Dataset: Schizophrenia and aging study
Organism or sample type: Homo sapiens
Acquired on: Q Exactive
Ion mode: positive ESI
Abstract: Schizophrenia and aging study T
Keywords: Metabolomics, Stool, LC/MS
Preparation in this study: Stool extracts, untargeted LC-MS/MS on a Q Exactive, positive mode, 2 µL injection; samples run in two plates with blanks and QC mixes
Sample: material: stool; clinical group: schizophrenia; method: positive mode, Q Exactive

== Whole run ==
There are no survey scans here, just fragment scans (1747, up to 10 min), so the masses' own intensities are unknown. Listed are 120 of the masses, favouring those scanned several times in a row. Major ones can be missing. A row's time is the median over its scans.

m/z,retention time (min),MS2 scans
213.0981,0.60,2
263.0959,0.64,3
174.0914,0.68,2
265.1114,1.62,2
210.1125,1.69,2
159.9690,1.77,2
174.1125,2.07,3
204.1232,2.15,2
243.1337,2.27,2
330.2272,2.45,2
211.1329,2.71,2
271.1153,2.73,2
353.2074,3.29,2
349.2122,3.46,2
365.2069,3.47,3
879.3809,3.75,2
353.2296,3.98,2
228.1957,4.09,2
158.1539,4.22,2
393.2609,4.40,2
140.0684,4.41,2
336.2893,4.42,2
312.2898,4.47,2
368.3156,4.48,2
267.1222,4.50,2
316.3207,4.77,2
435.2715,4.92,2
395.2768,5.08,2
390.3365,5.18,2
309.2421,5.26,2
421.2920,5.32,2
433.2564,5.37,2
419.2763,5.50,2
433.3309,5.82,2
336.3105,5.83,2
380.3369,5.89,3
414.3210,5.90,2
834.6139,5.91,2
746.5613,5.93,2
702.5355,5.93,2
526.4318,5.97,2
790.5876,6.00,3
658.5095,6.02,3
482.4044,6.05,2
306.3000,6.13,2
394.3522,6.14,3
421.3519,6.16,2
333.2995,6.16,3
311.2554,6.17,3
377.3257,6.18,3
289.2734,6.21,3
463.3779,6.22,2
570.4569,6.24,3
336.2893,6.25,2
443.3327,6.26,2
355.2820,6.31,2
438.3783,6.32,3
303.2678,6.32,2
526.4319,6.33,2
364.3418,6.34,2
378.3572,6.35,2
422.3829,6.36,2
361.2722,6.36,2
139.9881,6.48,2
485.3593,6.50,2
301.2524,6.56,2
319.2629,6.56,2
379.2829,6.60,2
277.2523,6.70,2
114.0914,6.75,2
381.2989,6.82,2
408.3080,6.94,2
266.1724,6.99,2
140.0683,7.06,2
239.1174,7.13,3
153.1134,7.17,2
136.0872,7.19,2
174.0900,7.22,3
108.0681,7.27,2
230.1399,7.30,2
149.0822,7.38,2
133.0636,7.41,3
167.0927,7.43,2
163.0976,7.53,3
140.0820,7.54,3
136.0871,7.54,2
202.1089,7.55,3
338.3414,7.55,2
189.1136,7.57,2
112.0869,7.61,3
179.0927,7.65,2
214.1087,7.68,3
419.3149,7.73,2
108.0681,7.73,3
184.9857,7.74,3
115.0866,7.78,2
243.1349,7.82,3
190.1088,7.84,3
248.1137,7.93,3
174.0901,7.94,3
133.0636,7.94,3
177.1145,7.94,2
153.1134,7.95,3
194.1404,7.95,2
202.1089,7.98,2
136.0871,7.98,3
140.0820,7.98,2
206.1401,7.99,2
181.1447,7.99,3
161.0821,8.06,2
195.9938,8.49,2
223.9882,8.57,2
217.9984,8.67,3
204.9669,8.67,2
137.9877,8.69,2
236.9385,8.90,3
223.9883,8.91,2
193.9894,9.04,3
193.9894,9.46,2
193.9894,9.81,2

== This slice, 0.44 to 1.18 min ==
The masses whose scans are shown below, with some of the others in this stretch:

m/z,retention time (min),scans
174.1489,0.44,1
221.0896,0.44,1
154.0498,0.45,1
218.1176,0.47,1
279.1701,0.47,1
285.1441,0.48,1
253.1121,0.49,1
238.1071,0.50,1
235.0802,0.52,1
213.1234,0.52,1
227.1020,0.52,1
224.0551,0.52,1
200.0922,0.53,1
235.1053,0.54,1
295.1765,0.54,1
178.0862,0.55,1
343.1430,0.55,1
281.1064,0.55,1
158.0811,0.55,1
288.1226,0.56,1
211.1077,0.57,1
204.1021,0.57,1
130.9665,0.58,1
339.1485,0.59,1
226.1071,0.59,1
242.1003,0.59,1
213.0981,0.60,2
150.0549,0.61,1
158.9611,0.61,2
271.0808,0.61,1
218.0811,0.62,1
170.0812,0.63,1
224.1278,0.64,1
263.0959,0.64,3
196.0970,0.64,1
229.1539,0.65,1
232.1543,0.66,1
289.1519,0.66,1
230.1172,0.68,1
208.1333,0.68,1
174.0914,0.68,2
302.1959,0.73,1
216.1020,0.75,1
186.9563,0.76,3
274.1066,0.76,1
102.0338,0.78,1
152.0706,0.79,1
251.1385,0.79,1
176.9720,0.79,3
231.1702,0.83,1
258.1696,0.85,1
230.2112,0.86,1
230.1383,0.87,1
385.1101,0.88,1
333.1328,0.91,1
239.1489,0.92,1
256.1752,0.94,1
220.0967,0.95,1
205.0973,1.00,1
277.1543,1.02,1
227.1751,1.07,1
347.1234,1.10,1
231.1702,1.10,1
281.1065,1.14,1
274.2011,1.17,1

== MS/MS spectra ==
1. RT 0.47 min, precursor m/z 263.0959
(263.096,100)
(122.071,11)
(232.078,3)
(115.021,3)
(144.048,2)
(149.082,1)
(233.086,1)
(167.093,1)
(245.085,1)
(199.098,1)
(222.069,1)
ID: Likely Thiochrome, CC1=C(CCO)SC2=Nc3nc(C)ncc3CN21 (C12H14N4OS, [M+H]+). Class: Diazines.
Fragment ions:
  263.096 C12H15N4OS+ precursor
  245.085 C12H13N4S+ (H2O lost)
  233.086 C11H13N4S+ (CH2O lost)
  232.078 C11H12N4S+•
  222.069 C10H12N3OS+ (C2H3N lost)
  199.098 C11H11N4+ (CH4OS lost)
  167.093 C7H11N4O+ (C5H4S lost)
  149.082 C7H9N4+
  144.048 C6H10NOS+
  122.071 C6H8N3+
  115.021 C5H7OS+
Chance of each structure:
  Thiochrome, CC1=C(CCO)SC2=Nc3nc(C)ncc3CN21 as [M+H]+ 0.87
  CC1=NC(=N)C(=C[n+]2csc(CCO)c2C)C=N1 as [M]+ 0.10
  none of these 0.03

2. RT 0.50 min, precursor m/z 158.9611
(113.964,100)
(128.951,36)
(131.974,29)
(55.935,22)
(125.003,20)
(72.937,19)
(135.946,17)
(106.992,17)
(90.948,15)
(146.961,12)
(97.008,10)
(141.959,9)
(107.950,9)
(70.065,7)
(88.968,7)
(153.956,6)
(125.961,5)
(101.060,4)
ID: Likely inorganic or metal-containing ion.

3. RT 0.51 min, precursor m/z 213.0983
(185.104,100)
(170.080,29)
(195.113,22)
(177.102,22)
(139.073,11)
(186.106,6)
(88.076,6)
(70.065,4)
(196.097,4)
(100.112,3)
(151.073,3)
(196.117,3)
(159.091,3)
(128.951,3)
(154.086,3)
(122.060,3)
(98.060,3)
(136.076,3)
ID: Ion C8H13N4O3+, likely [M+H]+ of C8H12N4O3; structure open. Class: Diazines.
Fragment ions:
  185.104 C7H13N4O2+ (CO lost)
  170.080 C6H10N4O2+•
  88.076 C4H10NO+
  70.065 C4H8N+
Chance of each structure for C8H12N4O3 [M+H]+:
  CN(C=O)c1c(N)n(C)c(=O)n(C)c1=O 0.42
  COc1nc(N)nc(OC)c1N(C)C=O (in silico) 0.03
  none of these 0.55

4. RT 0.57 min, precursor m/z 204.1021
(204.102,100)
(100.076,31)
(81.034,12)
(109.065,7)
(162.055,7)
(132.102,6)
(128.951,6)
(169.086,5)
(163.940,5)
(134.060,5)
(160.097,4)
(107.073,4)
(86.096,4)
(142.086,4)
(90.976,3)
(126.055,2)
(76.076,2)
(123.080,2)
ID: Ion C12H14NO2+, likely [M+H]+ of C12H13NO2; structure open. This scan alone may not settle the call.
Fragment ions:
  204.102 C12H14NO2+ precursor
  162.055 C9H8NO2+ (C3H6 lost)
  134.060 C8H8NO+ (C4H6O lost)
  126.055 C6H8NO2+ (C6H6 lost)
  123.080 C8H11O+ (C4H3NO lost)
  109.065 C7H9O+ (C5H5NO lost)
  107.073 C7H9N+•
  100.076 C5H10NO+
  81.034 C5H5O+

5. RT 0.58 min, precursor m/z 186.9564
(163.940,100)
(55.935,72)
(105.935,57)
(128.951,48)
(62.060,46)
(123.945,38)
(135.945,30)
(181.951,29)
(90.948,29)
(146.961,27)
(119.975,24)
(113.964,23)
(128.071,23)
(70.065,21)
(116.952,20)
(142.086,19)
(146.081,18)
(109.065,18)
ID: Likely inorganic or metal-containing ion.

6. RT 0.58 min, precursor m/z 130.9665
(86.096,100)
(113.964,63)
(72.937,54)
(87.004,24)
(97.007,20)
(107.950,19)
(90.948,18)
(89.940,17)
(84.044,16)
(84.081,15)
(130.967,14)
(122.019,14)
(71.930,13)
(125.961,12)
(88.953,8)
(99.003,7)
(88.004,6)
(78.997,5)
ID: Likely iron adduct ion: FeC2H5NO2+.

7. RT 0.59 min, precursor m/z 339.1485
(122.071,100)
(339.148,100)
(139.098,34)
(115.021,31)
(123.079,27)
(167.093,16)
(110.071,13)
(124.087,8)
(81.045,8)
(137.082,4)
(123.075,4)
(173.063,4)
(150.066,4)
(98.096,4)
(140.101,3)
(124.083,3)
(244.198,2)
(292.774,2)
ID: Fragments with one fitting formula: 167.093 C7H11N4O+, 139.098 C6H11N4+, 124.087 C6H10N3+, 122.071 C6H8N3+, 110.071 C5H8N3+, 81.045 C4H5N2+. Candidate ion formulas, none certain: C15H23N4O3S+, score 0.26. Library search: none.

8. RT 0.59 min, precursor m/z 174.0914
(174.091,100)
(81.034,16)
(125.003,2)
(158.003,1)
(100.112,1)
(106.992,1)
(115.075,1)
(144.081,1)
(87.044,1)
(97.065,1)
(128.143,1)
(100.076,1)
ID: Ion formula probably C11H12NO+.
Fragment ions:
  174.091 C11H12NO+ precursor
  144.081 C10H10N+ (CH2O lost)
  97.065 C6H9O+ (C5H3N lost)
  81.034 C5H5O+ (C6H7N lost)

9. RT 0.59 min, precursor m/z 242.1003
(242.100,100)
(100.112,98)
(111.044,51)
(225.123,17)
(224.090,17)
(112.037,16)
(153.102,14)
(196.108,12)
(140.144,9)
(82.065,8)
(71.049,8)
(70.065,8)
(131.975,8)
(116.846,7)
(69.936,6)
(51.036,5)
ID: [M+Na]+ of C9H17NO5; best candidate, uncertain: pantothenic acid, CC(C)(CO)C(O)C(=O)NCCC(=O)O. This scan alone may not settle the call.
Fragment ions:
  242.100 C9H17NNaO5+ precursor
  224.090 C9H15NNaO4+ (H2O lost)
  112.037 C3H7NNaO2+
  111.044 C6H7O2+
  100.112 C6H14N+
  82.065 C5H8N+
  71.049 C4H7O+
  70.065 C4H8N+
Chance of each structure for C9H17NO5 [M+Na]+:
  pantothenic acid, CC(C)(CO)C(O)C(=O)NCCC(=O)O 0.52
  none of these 0.48

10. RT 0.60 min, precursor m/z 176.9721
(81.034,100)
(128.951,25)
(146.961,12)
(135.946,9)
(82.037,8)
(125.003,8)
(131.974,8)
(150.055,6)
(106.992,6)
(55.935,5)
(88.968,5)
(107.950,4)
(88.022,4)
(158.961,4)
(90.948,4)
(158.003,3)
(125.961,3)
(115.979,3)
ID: Likely inorganic or metal-containing ion.

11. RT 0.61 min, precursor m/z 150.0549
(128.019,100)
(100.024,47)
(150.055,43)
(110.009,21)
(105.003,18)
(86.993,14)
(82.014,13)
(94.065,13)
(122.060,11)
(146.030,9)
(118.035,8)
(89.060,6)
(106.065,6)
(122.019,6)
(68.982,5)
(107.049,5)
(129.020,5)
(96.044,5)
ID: Ion formula probably C8H8NO2+. This scan alone may not settle the call. Much of the strong signal is not assigned to this ion.

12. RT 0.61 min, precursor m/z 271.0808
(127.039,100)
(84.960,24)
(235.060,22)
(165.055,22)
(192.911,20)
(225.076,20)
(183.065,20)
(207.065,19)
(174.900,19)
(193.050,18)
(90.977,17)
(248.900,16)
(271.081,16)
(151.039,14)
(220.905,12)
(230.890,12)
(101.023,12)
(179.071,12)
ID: Ion formula C12H15O7+; adduct and structure open.
Fragment ions:
  271.081 C12H15O7+ precursor
  235.060 C12H11O5+ (2 H2O lost)
  225.076 C11H13O5+ (CH2O2 lost)
  207.065 C11H11O4+ (CH2O2 + H2O lost)
  193.050 C10H9O4+ (C2H6O3 lost)
  183.065 C9H11O4+ (C3H4O3 lost)
  179.071 C10H11O3+ (C2H4O4 lost)
  165.055 C9H9O3+
  151.039 C8H7O3+
  127.039 C6H7O3+
  101.023 C4H5O3+

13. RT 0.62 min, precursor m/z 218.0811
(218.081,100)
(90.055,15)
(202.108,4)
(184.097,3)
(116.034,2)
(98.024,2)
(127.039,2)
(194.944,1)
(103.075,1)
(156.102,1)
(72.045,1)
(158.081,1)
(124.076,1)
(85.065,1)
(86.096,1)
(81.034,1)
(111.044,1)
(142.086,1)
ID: Ion formula probably C12H12NO3+. This scan alone may not settle the call.

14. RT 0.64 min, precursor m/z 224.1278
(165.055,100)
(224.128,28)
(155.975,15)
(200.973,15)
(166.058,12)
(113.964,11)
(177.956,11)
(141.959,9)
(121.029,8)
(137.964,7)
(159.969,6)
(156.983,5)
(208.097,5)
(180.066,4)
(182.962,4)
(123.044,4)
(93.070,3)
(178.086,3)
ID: Ion formula C12H18NO3+; adduct and structure open.
Fragment ions:
  224.128 C12H18NO3+ precursor
  208.097 C11H14NO3+ (CH4 lost)
  180.066 C9H10NO3+ (C3H8 lost)
  165.055 C9H9O3+ (C3H9N lost)
  121.029 C7H5O2+

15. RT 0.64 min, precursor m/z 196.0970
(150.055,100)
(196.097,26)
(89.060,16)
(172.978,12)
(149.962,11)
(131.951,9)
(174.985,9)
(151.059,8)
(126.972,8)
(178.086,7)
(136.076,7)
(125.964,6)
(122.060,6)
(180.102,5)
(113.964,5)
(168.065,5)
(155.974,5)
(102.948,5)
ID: Ion C10H14NO3+, likely [M+H]+ of C10H13NO3; structure open. This scan alone may not settle the call.
Fragment ions:
  196.097 C10H14NO3+ precursor
  178.086 C10H12NO2+ (H2O lost)
  168.065 C8H10NO3+ (C2H4 lost)
  150.055 C8H8NO2+ (C2H6O lost)
  136.076 C8H10NO+ (C2H4O2 lost)
  122.060 C7H8NO+ (C3H6O2 lost)
  89.060 C4H9O2+

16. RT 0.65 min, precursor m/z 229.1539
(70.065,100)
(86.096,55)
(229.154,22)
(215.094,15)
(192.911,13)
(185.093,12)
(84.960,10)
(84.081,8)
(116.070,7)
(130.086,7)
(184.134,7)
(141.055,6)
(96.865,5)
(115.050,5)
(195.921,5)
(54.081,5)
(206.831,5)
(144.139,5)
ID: Ion C11H21N2O3+, likely [M+H]+ of C11H20N2O3; structure open. Class: Carboxylic acids and derivatives. This scan alone may not settle the call.
Fragment ions:
  229.154 C11H21N2O3+ precursor
  185.093 C8H13N2O3+ (C3H8 lost)
  184.134 C10H18NO2+ (CH3NO lost)
  144.139 C8H18NO+ (C3H3NO2 lost)
  141.055 C7H9O3+ (C4H12N2 lost)
  130.086 C6H12NO2+ (C5H9NO lost)
  116.070 C5H10NO2+
  115.050 C4H7N2O2+
  86.096 C5H12N+
  84.081 C5H10N+
  70.065 C4H8N+
Chance of each structure for C11H20N2O3 [M+H]+:
  Leucylproline, CC(C)CC(N)C(=O)N1CCCC1C(=O)O 0.04
  H-Ile-Pro-OH, CCC(C)C(N)C(=O)N1CCCC1C(=O)O 0.04
  Pro-ile, CCC(C)C(NC(=O)C1CCCN1)C(=O)O 0.03
  none of these 0.89

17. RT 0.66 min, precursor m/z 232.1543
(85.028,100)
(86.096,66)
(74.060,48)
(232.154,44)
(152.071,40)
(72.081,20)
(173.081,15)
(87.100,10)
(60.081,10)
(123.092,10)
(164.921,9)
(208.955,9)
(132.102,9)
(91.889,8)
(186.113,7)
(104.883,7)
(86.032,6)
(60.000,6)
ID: Fragments are those of a acylcarnitine. Mass fits CAR 4:0, C11H21NO4, as [M+H]+.
Fragment ions:
  232.154 C11H22NO4+ precursor
  186.113 C9H16NO3+ (C2H6O lost)
  173.081 C8H13O4+ (C3H9N lost)
  152.071 C8H10NO2+
  132.102 C6H14NO2+
  86.096 C5H12N+
  85.028 C4H5O2+
  74.060 C3H8NO+
  72.081 C4H10N+
  60.081 C3H10N+

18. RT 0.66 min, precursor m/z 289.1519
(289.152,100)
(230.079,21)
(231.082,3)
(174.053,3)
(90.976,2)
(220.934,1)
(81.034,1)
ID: [M+Na]+ of C14H22N2O3; best candidate, uncertain: practolol, CC(=O)Nc1ccc(OCC(O)CNC(C)C)cc1. This scan alone may not settle the call.
Fragment ions:
  289.152 C14H22N2NaO3+ precursor
  230.079 C11H13NNaO3+ (C3H9N lost)
  174.053 C8H9NNaO2+
Chance of each structure for C14H22N2O3 [M+Na]+:
  practolol, CC(=O)Nc1ccc(OCC(O)CNC(C)C)cc1 0.67
  none of these 0.33

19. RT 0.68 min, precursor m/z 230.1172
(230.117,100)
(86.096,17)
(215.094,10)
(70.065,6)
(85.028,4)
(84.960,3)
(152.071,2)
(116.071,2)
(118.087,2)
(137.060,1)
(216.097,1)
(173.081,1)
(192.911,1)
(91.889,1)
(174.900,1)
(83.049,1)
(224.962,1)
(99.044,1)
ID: Ion formula C14H16NO2+; adduct and structure open.
Fragment ions:
  230.117 C14H16NO2+ precursor
  215.094 C13H13NO2+•
  152.071 C8H10NO2+ (C6H6 lost)
  137.060 C8H9O2+ (C6H7N lost)
  116.071 C5H10NO2+
  99.044 C5H7O2+
  85.028 C4H5O2+
  83.049 C5H7O+
  70.065 C4H8N+

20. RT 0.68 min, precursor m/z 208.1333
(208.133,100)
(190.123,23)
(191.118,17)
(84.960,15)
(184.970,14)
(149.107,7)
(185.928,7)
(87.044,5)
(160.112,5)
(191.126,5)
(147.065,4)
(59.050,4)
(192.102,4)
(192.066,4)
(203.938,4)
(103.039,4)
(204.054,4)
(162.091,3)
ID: Ion formula probably C12H18NO2+.

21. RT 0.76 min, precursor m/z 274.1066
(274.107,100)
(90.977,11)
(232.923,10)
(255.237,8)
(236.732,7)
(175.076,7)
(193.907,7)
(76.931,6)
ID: Ion formula probably C15H16NO4+. This scan alone may not settle the call.

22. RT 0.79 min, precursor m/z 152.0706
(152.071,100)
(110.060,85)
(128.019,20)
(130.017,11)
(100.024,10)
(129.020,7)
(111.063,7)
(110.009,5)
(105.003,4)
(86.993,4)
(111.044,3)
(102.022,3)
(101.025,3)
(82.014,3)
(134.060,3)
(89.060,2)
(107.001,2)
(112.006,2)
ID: C8H9NO2, seen as [M+H]+; assigned to Acetaminophen, CC(=O)Nc1ccc(O)cc1. Class: Phenols.
Fragment ions:
  152.071 C8H10NO2+ precursor
  110.060 C6H8NO+ (C2H2O lost)
Chance of each structure for C8H9NO2 [M+H]+:
  Acetaminophen, CC(=O)Nc1ccc(O)cc1 0.94
  none of these 0.06

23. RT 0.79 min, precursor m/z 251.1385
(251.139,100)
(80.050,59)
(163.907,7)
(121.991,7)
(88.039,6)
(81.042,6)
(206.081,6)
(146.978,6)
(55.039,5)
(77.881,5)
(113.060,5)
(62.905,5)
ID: Ion formula C13H19N2O3+; adduct and structure open.
Fragment ions:
  251.139 C13H19N2O3+ precursor
  206.081 C11H12NO3+ (C2H7N lost)
  113.060 C6H9O2+
  88.039 C3H6NO2+
  80.050 C5H6N+

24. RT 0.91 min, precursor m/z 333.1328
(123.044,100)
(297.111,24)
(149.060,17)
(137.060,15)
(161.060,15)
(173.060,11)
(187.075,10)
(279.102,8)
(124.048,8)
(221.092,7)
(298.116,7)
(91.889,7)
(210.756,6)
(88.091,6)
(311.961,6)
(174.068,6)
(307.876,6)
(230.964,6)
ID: Ion C18H21O6+, likely [M+H]+ of C18H20O6; structure open.
Fragment ions:
  297.111 C18H17O4+ (2 H2O lost)
  279.102 C18H15O3+ (3 H2O lost)
  187.075 C12H11O2+
  173.060 C11H9O2+
  161.060 C10H9O2+
  149.060 C9H9O2+
  137.060 C8H9O2+
  123.044 C7H7O2+
Chance of each structure for C18H20O6 [M+H]+:
  OCC1C(Cc2ccc(O)c(O)c2)COC1c1ccc(O)c(O)c1 (in silico) 0.09
  OCC(=Cc1ccc(O)c(O)c1)C(CO)Cc1ccc(O)c(O)c1 0.06
  none of these 0.85

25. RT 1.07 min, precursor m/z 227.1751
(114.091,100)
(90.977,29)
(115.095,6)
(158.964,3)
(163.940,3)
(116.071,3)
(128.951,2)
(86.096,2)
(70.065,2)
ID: Ion formula C12H23N2O2+; adduct and structure open.
Fragment ions:
  114.091 C6H12NO+

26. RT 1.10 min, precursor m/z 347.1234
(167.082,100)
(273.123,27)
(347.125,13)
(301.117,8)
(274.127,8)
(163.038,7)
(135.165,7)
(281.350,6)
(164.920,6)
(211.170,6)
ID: Ion C17H19N2O6+, likely [M+H]+ of C17H18N2O6; structure open.
Fragment ions:
  347.125 C17H19N2O6+ precursor
  301.117 C16H17N2O4+ (CH2O2 lost)
  273.123 C15H17N2O3+ (C2H2O3 lost)
  167.082 C8H11N2O2+
  163.038 C9H7O3+

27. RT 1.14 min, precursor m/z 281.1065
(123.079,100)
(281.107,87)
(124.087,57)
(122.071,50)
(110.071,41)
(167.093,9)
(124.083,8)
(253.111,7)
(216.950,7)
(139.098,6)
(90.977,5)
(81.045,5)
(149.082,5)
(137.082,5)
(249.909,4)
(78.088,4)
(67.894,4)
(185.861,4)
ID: Candidate ion formulas, none certain: C12H17N4O2S+, score 0.71. If right, neutral C12H16N4O2S, [M+H]+. If C12H17N4O2S+: fragments: 253.111 C11H17N4OS+, 167.093 C7H11N4O+, 149.082 C7H9N4+, 139.098 C6H11N4+, 137.082 C6H9N4+, 124.087 C6H10N3+, 122.071 C6H8N3+, 110.071 C5H8N3+, 81.045 C4H5N2+. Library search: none.

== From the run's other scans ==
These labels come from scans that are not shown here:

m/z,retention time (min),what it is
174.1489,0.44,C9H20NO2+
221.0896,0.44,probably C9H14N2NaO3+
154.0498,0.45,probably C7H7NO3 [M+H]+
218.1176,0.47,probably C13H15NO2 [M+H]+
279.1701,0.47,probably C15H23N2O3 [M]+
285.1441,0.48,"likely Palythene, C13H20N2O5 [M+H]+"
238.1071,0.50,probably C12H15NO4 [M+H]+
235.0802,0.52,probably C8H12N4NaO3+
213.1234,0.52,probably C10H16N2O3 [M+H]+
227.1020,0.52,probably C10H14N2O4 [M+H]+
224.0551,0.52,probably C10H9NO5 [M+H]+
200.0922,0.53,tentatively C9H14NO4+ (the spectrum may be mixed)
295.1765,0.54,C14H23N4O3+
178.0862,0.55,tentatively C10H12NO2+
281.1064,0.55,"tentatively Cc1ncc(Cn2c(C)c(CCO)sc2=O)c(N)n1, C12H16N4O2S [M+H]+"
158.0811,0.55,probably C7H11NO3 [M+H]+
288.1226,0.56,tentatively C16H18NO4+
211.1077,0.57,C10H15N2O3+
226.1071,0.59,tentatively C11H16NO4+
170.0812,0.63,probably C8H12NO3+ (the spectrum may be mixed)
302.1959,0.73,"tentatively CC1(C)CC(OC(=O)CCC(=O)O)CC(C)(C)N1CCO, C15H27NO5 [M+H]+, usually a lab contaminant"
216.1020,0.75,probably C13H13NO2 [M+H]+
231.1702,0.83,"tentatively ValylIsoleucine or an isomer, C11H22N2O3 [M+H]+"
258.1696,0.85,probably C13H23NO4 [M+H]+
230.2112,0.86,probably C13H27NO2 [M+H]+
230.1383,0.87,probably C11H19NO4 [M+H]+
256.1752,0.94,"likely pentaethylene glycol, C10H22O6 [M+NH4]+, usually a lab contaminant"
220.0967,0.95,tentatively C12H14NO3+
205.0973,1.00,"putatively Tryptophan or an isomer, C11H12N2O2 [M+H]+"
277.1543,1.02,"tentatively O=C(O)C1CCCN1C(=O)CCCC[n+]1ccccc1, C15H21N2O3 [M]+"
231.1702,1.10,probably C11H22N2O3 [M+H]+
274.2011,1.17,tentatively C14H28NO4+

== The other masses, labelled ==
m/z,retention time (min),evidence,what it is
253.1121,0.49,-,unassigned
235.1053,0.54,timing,probably [M+Na]+ of the molecule that gives 213.1234 (C10H16N2O3)
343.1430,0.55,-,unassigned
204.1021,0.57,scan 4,probably C12H13NO2 [M+H]+
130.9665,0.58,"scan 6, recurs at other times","probably an iron adduct ion (perhaps background, or a peak's tail)"
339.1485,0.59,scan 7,unassigned
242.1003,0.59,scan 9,"tentatively pantothenic acid, C9H17NO5 [M+Na]+"
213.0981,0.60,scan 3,probably C8H12N4O3 [M+H]+
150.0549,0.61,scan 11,tentatively C8H8NO2+ (the spectrum may be mixed)
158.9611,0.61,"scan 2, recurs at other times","probably an inorganic or metal-containing ion (perhaps background, or a peak's tail)"
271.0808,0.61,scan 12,C12H15O7+
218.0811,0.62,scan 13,tentatively C12H12NO3+
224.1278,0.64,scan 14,C12H18NO3+
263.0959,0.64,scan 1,"likely Thiochrome, C12H14N4OS [M+H]+"
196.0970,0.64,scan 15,probably C10H13NO3 [M+H]+
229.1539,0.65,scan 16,probably C11H20N2O3 [M+H]+
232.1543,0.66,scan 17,"CAR 4:0, C11H21NO4 [M+H]+"
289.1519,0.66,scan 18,"tentatively practolol, C14H22N2O3 [M+Na]+"
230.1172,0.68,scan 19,C14H16NO2+
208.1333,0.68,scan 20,tentatively C12H18NO2+
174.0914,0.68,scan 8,tentatively C11H12NO+
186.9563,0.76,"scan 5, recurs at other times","probably an inorganic or metal-containing ion (perhaps background, or a peak's tail)"
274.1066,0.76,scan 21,tentatively C15H16NO4+
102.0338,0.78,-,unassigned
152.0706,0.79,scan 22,"Acetaminophen, C8H9NO2 [M+H]+"
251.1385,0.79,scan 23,C13H19N2O3+
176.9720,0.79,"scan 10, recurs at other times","probably an inorganic or metal-containing ion (perhaps background, or a peak's tail)"
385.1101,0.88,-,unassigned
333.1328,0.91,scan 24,probably C18H20O6 [M+H]+
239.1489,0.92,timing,"probably [M+H]+ of the molecule that gives 256.1752 (likely pentaethylene glycol), usually a lab contaminant"
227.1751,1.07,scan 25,C12H23N2O2+
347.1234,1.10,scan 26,probably C17H18N2O6 [M+H]+
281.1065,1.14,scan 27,unassigned

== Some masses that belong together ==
- At 0.52 min, 2 masses probably come from one molecule, C10H16N2O3: 213.1234 [M+H]+ and 235.1053 [M+Na]+.
- At 0.94 min, 2 masses probably come from one molecule, likely pentaethylene glycol (C10H22O6), usually a lab contaminant: 256.1752 [M+NH4]+ and 239.1489 [M+H]+.